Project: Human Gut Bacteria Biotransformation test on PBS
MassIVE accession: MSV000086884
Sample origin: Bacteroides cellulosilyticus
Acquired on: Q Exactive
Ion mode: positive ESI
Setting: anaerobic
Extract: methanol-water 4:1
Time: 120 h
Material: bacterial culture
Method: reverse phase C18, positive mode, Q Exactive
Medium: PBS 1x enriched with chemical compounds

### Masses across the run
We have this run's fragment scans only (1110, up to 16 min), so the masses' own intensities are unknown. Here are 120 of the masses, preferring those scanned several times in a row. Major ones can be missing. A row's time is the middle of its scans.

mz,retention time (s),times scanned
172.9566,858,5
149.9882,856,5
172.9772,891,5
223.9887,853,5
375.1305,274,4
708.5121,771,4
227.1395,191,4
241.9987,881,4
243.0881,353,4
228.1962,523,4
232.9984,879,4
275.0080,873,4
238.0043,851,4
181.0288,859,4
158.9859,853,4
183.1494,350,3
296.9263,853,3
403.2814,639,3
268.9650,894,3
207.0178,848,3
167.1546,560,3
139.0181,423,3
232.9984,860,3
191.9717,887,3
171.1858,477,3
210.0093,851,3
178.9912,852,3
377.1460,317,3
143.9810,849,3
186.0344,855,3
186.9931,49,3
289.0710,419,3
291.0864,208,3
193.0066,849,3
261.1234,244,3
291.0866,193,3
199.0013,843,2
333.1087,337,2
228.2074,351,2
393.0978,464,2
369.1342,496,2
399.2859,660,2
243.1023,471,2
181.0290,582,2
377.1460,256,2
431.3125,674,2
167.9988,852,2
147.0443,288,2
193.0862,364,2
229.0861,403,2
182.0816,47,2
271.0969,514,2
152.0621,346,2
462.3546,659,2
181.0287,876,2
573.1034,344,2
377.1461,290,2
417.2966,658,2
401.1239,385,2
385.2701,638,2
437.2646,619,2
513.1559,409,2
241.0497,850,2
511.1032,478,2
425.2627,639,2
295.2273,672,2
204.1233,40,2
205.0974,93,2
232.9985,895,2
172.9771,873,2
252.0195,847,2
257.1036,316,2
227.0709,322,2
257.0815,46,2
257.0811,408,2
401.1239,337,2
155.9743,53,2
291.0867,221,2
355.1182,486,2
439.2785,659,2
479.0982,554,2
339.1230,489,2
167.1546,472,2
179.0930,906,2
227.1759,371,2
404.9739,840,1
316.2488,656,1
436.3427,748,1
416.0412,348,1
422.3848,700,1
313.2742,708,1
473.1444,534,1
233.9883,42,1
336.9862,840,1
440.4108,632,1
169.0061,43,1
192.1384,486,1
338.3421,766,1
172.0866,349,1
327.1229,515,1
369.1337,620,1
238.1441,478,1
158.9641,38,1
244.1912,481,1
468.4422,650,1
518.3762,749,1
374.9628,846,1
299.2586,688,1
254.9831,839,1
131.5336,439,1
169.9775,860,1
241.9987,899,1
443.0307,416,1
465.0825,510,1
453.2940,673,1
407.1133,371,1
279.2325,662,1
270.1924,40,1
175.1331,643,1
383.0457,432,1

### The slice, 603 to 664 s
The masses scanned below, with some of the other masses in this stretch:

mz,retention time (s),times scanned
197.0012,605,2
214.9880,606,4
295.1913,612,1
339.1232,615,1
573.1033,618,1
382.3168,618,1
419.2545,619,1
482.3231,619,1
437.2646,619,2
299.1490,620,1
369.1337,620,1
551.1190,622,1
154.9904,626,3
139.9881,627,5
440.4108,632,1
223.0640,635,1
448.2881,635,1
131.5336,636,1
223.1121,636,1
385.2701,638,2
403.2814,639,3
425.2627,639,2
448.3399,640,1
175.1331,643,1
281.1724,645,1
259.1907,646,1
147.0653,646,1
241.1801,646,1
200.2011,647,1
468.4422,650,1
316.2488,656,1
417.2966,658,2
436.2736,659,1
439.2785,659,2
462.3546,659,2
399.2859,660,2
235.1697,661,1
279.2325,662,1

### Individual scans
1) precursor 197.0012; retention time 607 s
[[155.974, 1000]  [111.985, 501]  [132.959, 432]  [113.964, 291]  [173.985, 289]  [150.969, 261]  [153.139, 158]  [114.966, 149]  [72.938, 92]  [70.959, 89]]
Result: Reads as inorganic or metal-containing ion. (p = 0.80)

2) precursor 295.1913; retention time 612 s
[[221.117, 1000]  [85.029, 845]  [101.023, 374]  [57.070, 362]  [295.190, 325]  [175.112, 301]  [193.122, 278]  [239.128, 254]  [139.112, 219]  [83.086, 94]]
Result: Ion C17H27O4+, likely [M+H]+ of C17H26O4; structure open. (p = 0.88).
Peak assignments:
- m/z 295.190 C17H27O4+ (precursor)
- m/z 239.128 C13H19O4+ (loss of C4H8)
- m/z 221.117 C13H17O3+ (loss of C4H10O)
- m/z 193.122 C12H17O2+
- m/z 175.112 C12H15O+
- m/z 139.112 C9H15O+
- m/z 101.023 C4H5O3+
- m/z 85.029 C4H5O2+
- m/z 83.086 C6H11+
- m/z 57.070 C4H9+

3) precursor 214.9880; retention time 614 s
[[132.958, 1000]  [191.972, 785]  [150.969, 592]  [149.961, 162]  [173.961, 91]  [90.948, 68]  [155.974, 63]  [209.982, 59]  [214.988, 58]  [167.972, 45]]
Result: Reads as inorganic or metal-containing ion. (p = 0.80)

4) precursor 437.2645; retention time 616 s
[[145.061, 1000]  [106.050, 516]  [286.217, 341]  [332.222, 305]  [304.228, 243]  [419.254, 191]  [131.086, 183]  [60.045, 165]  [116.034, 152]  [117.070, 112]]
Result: Ion C23H37N2O6+, likely [M+H]+ of C23H36N2O6; structure open. (p = 0.82). Class: Carboxylic acids and derivatives.
Peak assignments:
- m/z 419.254 C23H35N2O5+ (loss of H2O)
- m/z 332.222 C20H30NO3+
- m/z 304.228 C19H30NO2+
- m/z 286.217 C19H28NO+
- m/z 145.061 C5H9N2O3+
- m/z 131.086 C10H11+
- m/z 117.070 C9H9+
- m/z 116.034 C4H6NO3+
- m/z 106.050 C3H8NO3+
- m/z 60.045 C2H6NO+
Structure candidates for C23H36N2O6 [M+H]+, most likely first:
- O=C(CC(O)CCCCCCCCCc1ccccc1)NCC(=O)NC(CO)C(=O)O (in silico) (0.11)
- O=C(CCC(O)CCCCCCCCc1ccccc1)NCC(=O)NC(CO)C(=O)O (in silico) (0.03)
- something else (0.86)

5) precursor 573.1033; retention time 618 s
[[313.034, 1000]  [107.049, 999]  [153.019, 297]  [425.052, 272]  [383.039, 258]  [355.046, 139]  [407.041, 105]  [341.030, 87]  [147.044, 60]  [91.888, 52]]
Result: Ion C30H21O12+, likely [M+H]+ of C30H20O12; structure open. (p = 0.85).
Peak assignments:
- m/z 425.052 C21H13O10+
- m/z 407.041 C21H11O9+
- m/z 383.039 C19H11O9+
- m/z 355.046 C18H11O8+
- m/z 341.030 C17H9O8+
- m/z 313.034 C16H9O7+
- m/z 153.019 C7H5O4+
- m/z 147.044 C9H7O2+
- m/z 107.049 C7H7O+

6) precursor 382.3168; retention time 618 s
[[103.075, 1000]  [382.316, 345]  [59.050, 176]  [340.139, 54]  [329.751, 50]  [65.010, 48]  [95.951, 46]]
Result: Not annotated.

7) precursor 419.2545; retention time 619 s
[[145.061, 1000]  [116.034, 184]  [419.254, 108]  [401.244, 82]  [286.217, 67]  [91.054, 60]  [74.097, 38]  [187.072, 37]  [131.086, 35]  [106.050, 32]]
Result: Appears at about the same time as scan 4, and the two masses fit one molecule, C23H36N2O6, as [M+H]+ there and [M+H-H2O]+ here. That would make the ion C23H35N2O5+.
Peak assignments:
- m/z 419.254 C23H35N2O5+ (precursor)
- m/z 401.244 C23H33N2O4+ (loss of H2O)
- m/z 286.217 C19H28NO+
- m/z 145.061 C5H9N2O3+
- m/z 116.034 C4H6NO3+
- m/z 91.054 C7H7+

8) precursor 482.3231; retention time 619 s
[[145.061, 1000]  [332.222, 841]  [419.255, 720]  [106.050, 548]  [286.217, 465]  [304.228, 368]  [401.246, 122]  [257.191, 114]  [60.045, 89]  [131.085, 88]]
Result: Candidate ion formulas, none certain: C25H44N3O6+, score 0.75. Top candidate: [M+H]+ of C25H43N3O6. If C25H44N3O6+: assigned product ions: 419.255 C23H35N2O5+, 332.222 C20H30NO3+, 304.228 C19H30NO2+, 286.217 C19H28NO+, 257.191 C18H25O+, 145.061 C5H9N2O3+, 131.085 C10H11+, 106.050 C3H8NO3+, 60.045 C2H6NO+.

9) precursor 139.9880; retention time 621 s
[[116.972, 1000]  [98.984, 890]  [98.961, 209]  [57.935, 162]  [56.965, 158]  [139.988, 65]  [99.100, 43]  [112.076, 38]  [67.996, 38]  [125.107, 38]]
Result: Reads as inorganic or metal-containing ion. (p = 0.80)

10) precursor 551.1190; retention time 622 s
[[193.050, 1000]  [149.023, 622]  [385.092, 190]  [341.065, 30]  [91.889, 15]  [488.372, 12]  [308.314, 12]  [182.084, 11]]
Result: [M+H]+ of C28H22O12, probably O=C(O)c1ccc(C(=O)OCCOC(=O)c2ccc(C(=O)OCCOC(=O)c3ccc(C(=O)O)cc3)cc2)cc1. (p = 0.74). Class: Carboxylic acids and derivatives.
Peak assignments:
- m/z 385.092 C20H17O8+ from *CCOC(=O)c1ccc(C(=O)OCCOC(=O)c2ccc(C(=O)O)cc2)cc1
- m/z 193.050 C10H9O4+ from *CCOC(=O)c1ccc(C(=O)O)cc1
- m/z 149.023 C8H5O3+ from *C(=O)c1ccc(C(=O)O)cc1
Structure candidates for C28H22O12 [M+H]+, most likely first:
- O=C(O)c1ccc(C(=O)OCCOC(=O)c2ccc(C(=O)OCCOC(=O)c3ccc(C(=O)O)cc3)cc2)cc1 (0.74)
- something else (0.26)

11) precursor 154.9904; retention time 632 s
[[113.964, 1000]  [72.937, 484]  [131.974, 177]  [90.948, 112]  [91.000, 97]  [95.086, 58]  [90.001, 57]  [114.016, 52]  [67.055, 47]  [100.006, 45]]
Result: Reads as inorganic or metal-containing ion. (p = 0.80)

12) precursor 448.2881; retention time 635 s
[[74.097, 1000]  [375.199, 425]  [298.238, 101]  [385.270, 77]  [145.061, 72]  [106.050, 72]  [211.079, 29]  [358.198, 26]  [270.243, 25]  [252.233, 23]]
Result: Candidate ion formulas, none certain: C26H42NO3S+, score 0.51. Top candidate: [M+H]+ of C26H41NO3S. If C26H42NO3S+: assigned product ions: 375.199 C22H31O3S+, 298.238 C17H32NO3+, 106.050 C3H8NO3+, 74.097 C4H12N+.

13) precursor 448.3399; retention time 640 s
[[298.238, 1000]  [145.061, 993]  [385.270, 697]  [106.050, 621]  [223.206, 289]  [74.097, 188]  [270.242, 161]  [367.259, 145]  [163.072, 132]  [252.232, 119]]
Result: No confident match or formula.

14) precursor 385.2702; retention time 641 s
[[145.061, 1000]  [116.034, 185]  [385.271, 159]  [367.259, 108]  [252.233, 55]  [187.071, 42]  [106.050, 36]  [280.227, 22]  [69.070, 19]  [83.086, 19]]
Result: Composition C20H37N2O5+; not identified further. (p = 0.99). Class: Carboxylic acids and derivatives.
Peak assignments:
- m/z 385.271 C20H37N2O5+ (precursor)
- m/z 367.259 C20H35N2O4+ (loss of H2O)
- m/z 252.233 C16H30NO+
- m/z 187.071 C7H11N2O4+
- m/z 145.061 C5H9N2O3+
- m/z 116.034 C4H6NO3+

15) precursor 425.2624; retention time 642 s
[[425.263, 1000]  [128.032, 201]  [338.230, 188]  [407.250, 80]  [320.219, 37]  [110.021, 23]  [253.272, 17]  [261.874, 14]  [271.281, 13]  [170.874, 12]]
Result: Ion C20H38N2NaO6+, likely [M+Na]+ of C20H38N2O6; structure open. (p = 0.94).
Peak assignments:
- m/z 425.263 C20H38N2NaO6+ (precursor)
- m/z 338.230 C17H33NNaO4+ (loss of C3H5NO2)
- m/z 320.219 C17H31NNaO3+
- m/z 128.032 C3H7NNaO3+
- m/z 110.021 C3H5NNaO2+

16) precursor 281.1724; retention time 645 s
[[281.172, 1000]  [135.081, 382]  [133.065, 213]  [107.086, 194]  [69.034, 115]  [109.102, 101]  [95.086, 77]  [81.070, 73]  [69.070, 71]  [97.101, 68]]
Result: Ion formula probably C14H26NaO4+. A better scan would help confirm this. (p = 0.74).
Peak assignments:
- m/z 281.172 C14H26NaO4+ (precursor)
- m/z 135.081 C9H11O+
- m/z 133.065 C9H9O+
- m/z 109.102 C8H13+
- m/z 107.086 C8H11+
- m/z 97.101 C7H13+
- m/z 95.086 C7H11+
- m/z 81.070 C6H9+
- m/z 69.070 C5H9+
- m/z 69.034 C4H5O+

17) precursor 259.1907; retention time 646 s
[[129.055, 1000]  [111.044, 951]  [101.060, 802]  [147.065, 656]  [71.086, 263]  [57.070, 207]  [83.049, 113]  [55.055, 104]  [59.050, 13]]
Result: Likely Mono(2-ethylhexyl) adipate, CCCCC(CC)COC(=O)CCCCC(=O)O or a close isomer (C14H26O4, [M+H]+). (p = 0.83). Class: Fatty Acyls.
Peak assignments:
- m/z 147.065 C6H11O4+
- m/z 129.055 C6H9O3+
- m/z 111.044 C6H7O2+
- m/z 101.060 C5H9O2+
- m/z 83.049 C5H7O+
- m/z 71.086 C5H11+
- m/z 57.070 C4H9+
- m/z 55.055 C4H7+
Structure candidates for C14H26O4 [M+H]+, most likely first:
- Mono(2-ethylhexyl) adipate, CCCCC(CC)COC(=O)CCCCC(=O)O (0.40)
- Diisobutyl adipate, CC(C)COC(=O)CCCCC(=O)OCC(C)C (0.04)
- something else (0.56)

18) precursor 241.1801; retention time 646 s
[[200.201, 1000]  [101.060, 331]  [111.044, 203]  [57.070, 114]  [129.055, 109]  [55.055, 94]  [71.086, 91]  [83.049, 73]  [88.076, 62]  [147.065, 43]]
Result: Composition C14H25O3+; not identified further. This ion alone may not settle the call. Some main peaks are unassigned, so the spectrum may be mixed.

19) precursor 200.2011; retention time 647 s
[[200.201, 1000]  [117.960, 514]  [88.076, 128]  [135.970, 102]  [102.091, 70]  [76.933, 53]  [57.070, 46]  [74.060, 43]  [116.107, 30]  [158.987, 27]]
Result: Ion C12H26NO+, likely [M+H]+ of C12H25NO; structure open.

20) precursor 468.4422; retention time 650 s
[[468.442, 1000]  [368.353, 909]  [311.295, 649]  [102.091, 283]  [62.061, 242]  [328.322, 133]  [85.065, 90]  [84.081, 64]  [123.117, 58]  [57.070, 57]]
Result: Likely CCCCCCCCCCCCCCCCCC(=O)OCCN1C(C)(C)CC(O)CC1(C)C or a close isomer (C29H57NO3, [M+H]+). (p = 0.72). Class: Fatty Acyls.
Peak assignments:
- m/z 468.442 C29H58NO3+ (precursor)
- m/z 368.353 C23H46NO2+
- m/z 328.322 C20H42NO2+
- m/z 311.295 C20H39O2+
- m/z 123.117 C9H15+
- m/z 102.091 C5H12NO+
- m/z 85.065 C5H9O+
- m/z 84.081 C5H10N+
- m/z 62.061 C2H8NO+
- m/z 57.070 C4H9+

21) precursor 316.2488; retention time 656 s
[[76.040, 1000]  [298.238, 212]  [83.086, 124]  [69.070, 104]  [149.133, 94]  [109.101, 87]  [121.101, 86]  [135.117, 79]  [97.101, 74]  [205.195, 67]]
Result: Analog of 3-hydroxyhexadecanoyl glycine (CCCCCCCCCCCCCC(O)CC(=O)NCC(=O)O); mass difference -14.0157, -CH2. Likely C17H33NO4, observed as [M+H]+. Reads as one CH2 fewer (demethylated form or lower homolog).
Peak assignments:
- m/z 298.238 C17H32NO3+ (loss of H2O)
- m/z 205.195 C15H25+
- m/z 149.133 C11H17+
- m/z 135.117 C10H15+
- m/z 121.101 C9H13+
- m/z 109.101 C8H13+
- m/z 97.101 C7H13+
- m/z 83.086 C6H11+
- m/z 76.040 C2H6NO2+
- m/z 69.070 C5H9+

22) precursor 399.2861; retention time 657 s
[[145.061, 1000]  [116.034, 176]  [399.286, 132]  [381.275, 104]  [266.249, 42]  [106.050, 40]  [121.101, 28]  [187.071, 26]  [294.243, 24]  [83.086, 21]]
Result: Composition C21H39N2O5+; not identified further. (p = 0.92). Class: Carboxylic acids and derivatives.
Peak assignments:
- m/z 399.286 C21H39N2O5+ (precursor)
- m/z 381.275 C21H37N2O4+ (loss of H2O)
- m/z 145.061 C5H9N2O3+
- m/z 116.034 C4H6NO3+

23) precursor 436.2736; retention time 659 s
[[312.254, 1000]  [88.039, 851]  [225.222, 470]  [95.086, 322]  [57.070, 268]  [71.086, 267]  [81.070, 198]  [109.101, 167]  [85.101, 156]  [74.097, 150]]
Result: Ion C21H42NO6S+, likely [M+H]+ of C21H41NO6S; structure open. (p = 0.77). Class: Carboxylic acids and derivatives.
Peak assignments:
- m/z 312.254 C18H34NO3+
- m/z 225.222 C15H29O+
- m/z 109.101 C8H13+
- m/z 95.086 C7H11+
- m/z 88.039 C3H6NO2+
- m/z 85.101 C6H13+
- m/z 81.070 C6H9+
- m/z 74.097 C4H12N+
- m/z 71.086 C5H11+
- m/z 57.070 C4H9+
Structure candidates for C21H41NO6S [M+H]+, most likely first:
- 2-(octadecanoylamino)-3-sulfopropanoic acid, CCCCCCCCCCCCCCCCCC(=O)NC(CS(=O)(=O)O)C(=O)O (0.09)
- CCCCCCCCCCCCCCC(=O)NC(CSOCC(O)CO)C(=O)O (in silico) (0.03)
- something else (0.88)

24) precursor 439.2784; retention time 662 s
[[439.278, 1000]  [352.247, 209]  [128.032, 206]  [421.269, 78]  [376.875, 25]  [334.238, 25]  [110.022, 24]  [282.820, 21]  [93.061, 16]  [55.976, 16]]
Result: Ion C21H40N2NaO6+, likely [M+Na]+ of C21H40N2O6; structure open. (p = 0.98). Class: Carboxylic acids and derivatives.
Peak assignments:
- m/z 439.278 C21H40N2NaO6+ (precursor)
- m/z 352.247 C18H35NNaO4+ (loss of C3H5NO2)
- m/z 334.238 C20H32NO3+
- m/z 128.032 C3H7NNaO3+
- m/z 110.022 C3H5NNaO2+
Structure candidates for C21H40N2O6 [M+Na]+, most likely first:
- CCCCCCCCCCCCCC(O)CC(=O)NCC(=O)NC(CO)C(=O)O (in silico) (0.07)
- CC(C)CCCCCCCCCCC(O)CC(=O)NCC(=O)NC(CO)C(=O)O (in silico) (0.05)
- something else (0.88)

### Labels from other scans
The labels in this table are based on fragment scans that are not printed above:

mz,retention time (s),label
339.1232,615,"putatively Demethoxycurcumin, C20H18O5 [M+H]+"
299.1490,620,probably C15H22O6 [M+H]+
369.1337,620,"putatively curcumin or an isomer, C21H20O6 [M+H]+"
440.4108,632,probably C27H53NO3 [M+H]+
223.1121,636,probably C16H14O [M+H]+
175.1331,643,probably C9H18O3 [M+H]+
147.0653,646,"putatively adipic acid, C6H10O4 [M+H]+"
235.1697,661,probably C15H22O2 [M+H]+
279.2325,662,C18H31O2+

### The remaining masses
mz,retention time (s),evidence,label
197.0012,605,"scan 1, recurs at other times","probably an inorganic or metal-containing ion (perhaps background, or a peak's tail)"
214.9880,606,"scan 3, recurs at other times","probably an inorganic or metal-containing ion (perhaps background, or a peak's tail)"
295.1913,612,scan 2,probably C17H26O4 [M+H]+
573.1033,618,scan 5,probably C30H20O12 [M+H]+
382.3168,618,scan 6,unassigned
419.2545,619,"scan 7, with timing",probably [M+H-H2O]+ of the molecule that gives 437.2646 (C23H36N2O6)
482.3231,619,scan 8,unassigned
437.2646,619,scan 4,probably C23H36N2O6 [M+H]+
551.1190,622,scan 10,"likely O=C(O)c1ccc(C(=O)OCCOC(=O)c2ccc(C(=O)OCCOC(=O)c3ccc(C(=O)O)cc3)cc2)cc1, C28H22O12 [M+H]+, usually a lab contaminant"
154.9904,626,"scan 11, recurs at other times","probably an inorganic or metal-containing ion (perhaps background, or a peak's tail)"
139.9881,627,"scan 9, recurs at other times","probably an inorganic or metal-containing ion (perhaps background, or a peak's tail)"
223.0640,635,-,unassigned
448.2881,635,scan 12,unassigned
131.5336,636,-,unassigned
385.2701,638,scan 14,C20H37N2O5+
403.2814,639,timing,probably [M+H]+ of the molecule that gives 425.2627 (C20H38N2O6)
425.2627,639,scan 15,probably C20H38N2O6 [M+Na]+
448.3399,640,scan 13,unassigned
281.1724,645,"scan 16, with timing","probably [M+Na]+ of the molecule that gives 259.1907 (likely Mono(2-ethylhexyl) adipate or an isomer), usually a lab contaminant"
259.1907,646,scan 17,"likely Mono(2-ethylhexyl) adipate or an isomer, C14H26O4 [M+H]+, usually a lab contaminant"
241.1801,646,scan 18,probably C14H25O3+ (the spectrum may be mixed)
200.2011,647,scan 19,probably C12H25NO [M+H]+
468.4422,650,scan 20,"likely CCCCCCCCCCCCCCCCCC(=O)OCCN1C(C)(C)CC(O)CC1(C)C or an isomer, C29H57NO3 [M+H]+, usually a lab contaminant"
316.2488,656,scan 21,probably C17H33NO4 [M+H]+
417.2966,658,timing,probably [M+H]+ of the molecule that gives 439.2785 (C21H40N2O6)
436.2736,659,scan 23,probably C21H41NO6S [M+H]+
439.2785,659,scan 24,probably C21H40N2O6 [M+Na]+
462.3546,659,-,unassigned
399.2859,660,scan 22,C21H39N2O5+

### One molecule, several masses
- At 619 s, 2 masses probably come from one molecule, C23H36N2O6: 437.2646 [M+H]+ and 419.2545 [M+H-H2O]+.
- At 639 s, 2 masses probably come from one molecule, C20H38N2O6: 425.2627 [M+Na]+ and 403.2814 [M+H]+.
- At 646 s, 2 masses probably come from one molecule, likely Mono(2-ethylhexyl) adipate or an isomer (C14H26O4), usually a lab contaminant: 259.1907 [M+H]+ and 281.1724 [M+Na]+.
- At 659 s, 2 masses probably come from one molecule, C21H40N2O6: 439.2785 [M+Na]+ and 417.2966 [M+H]+.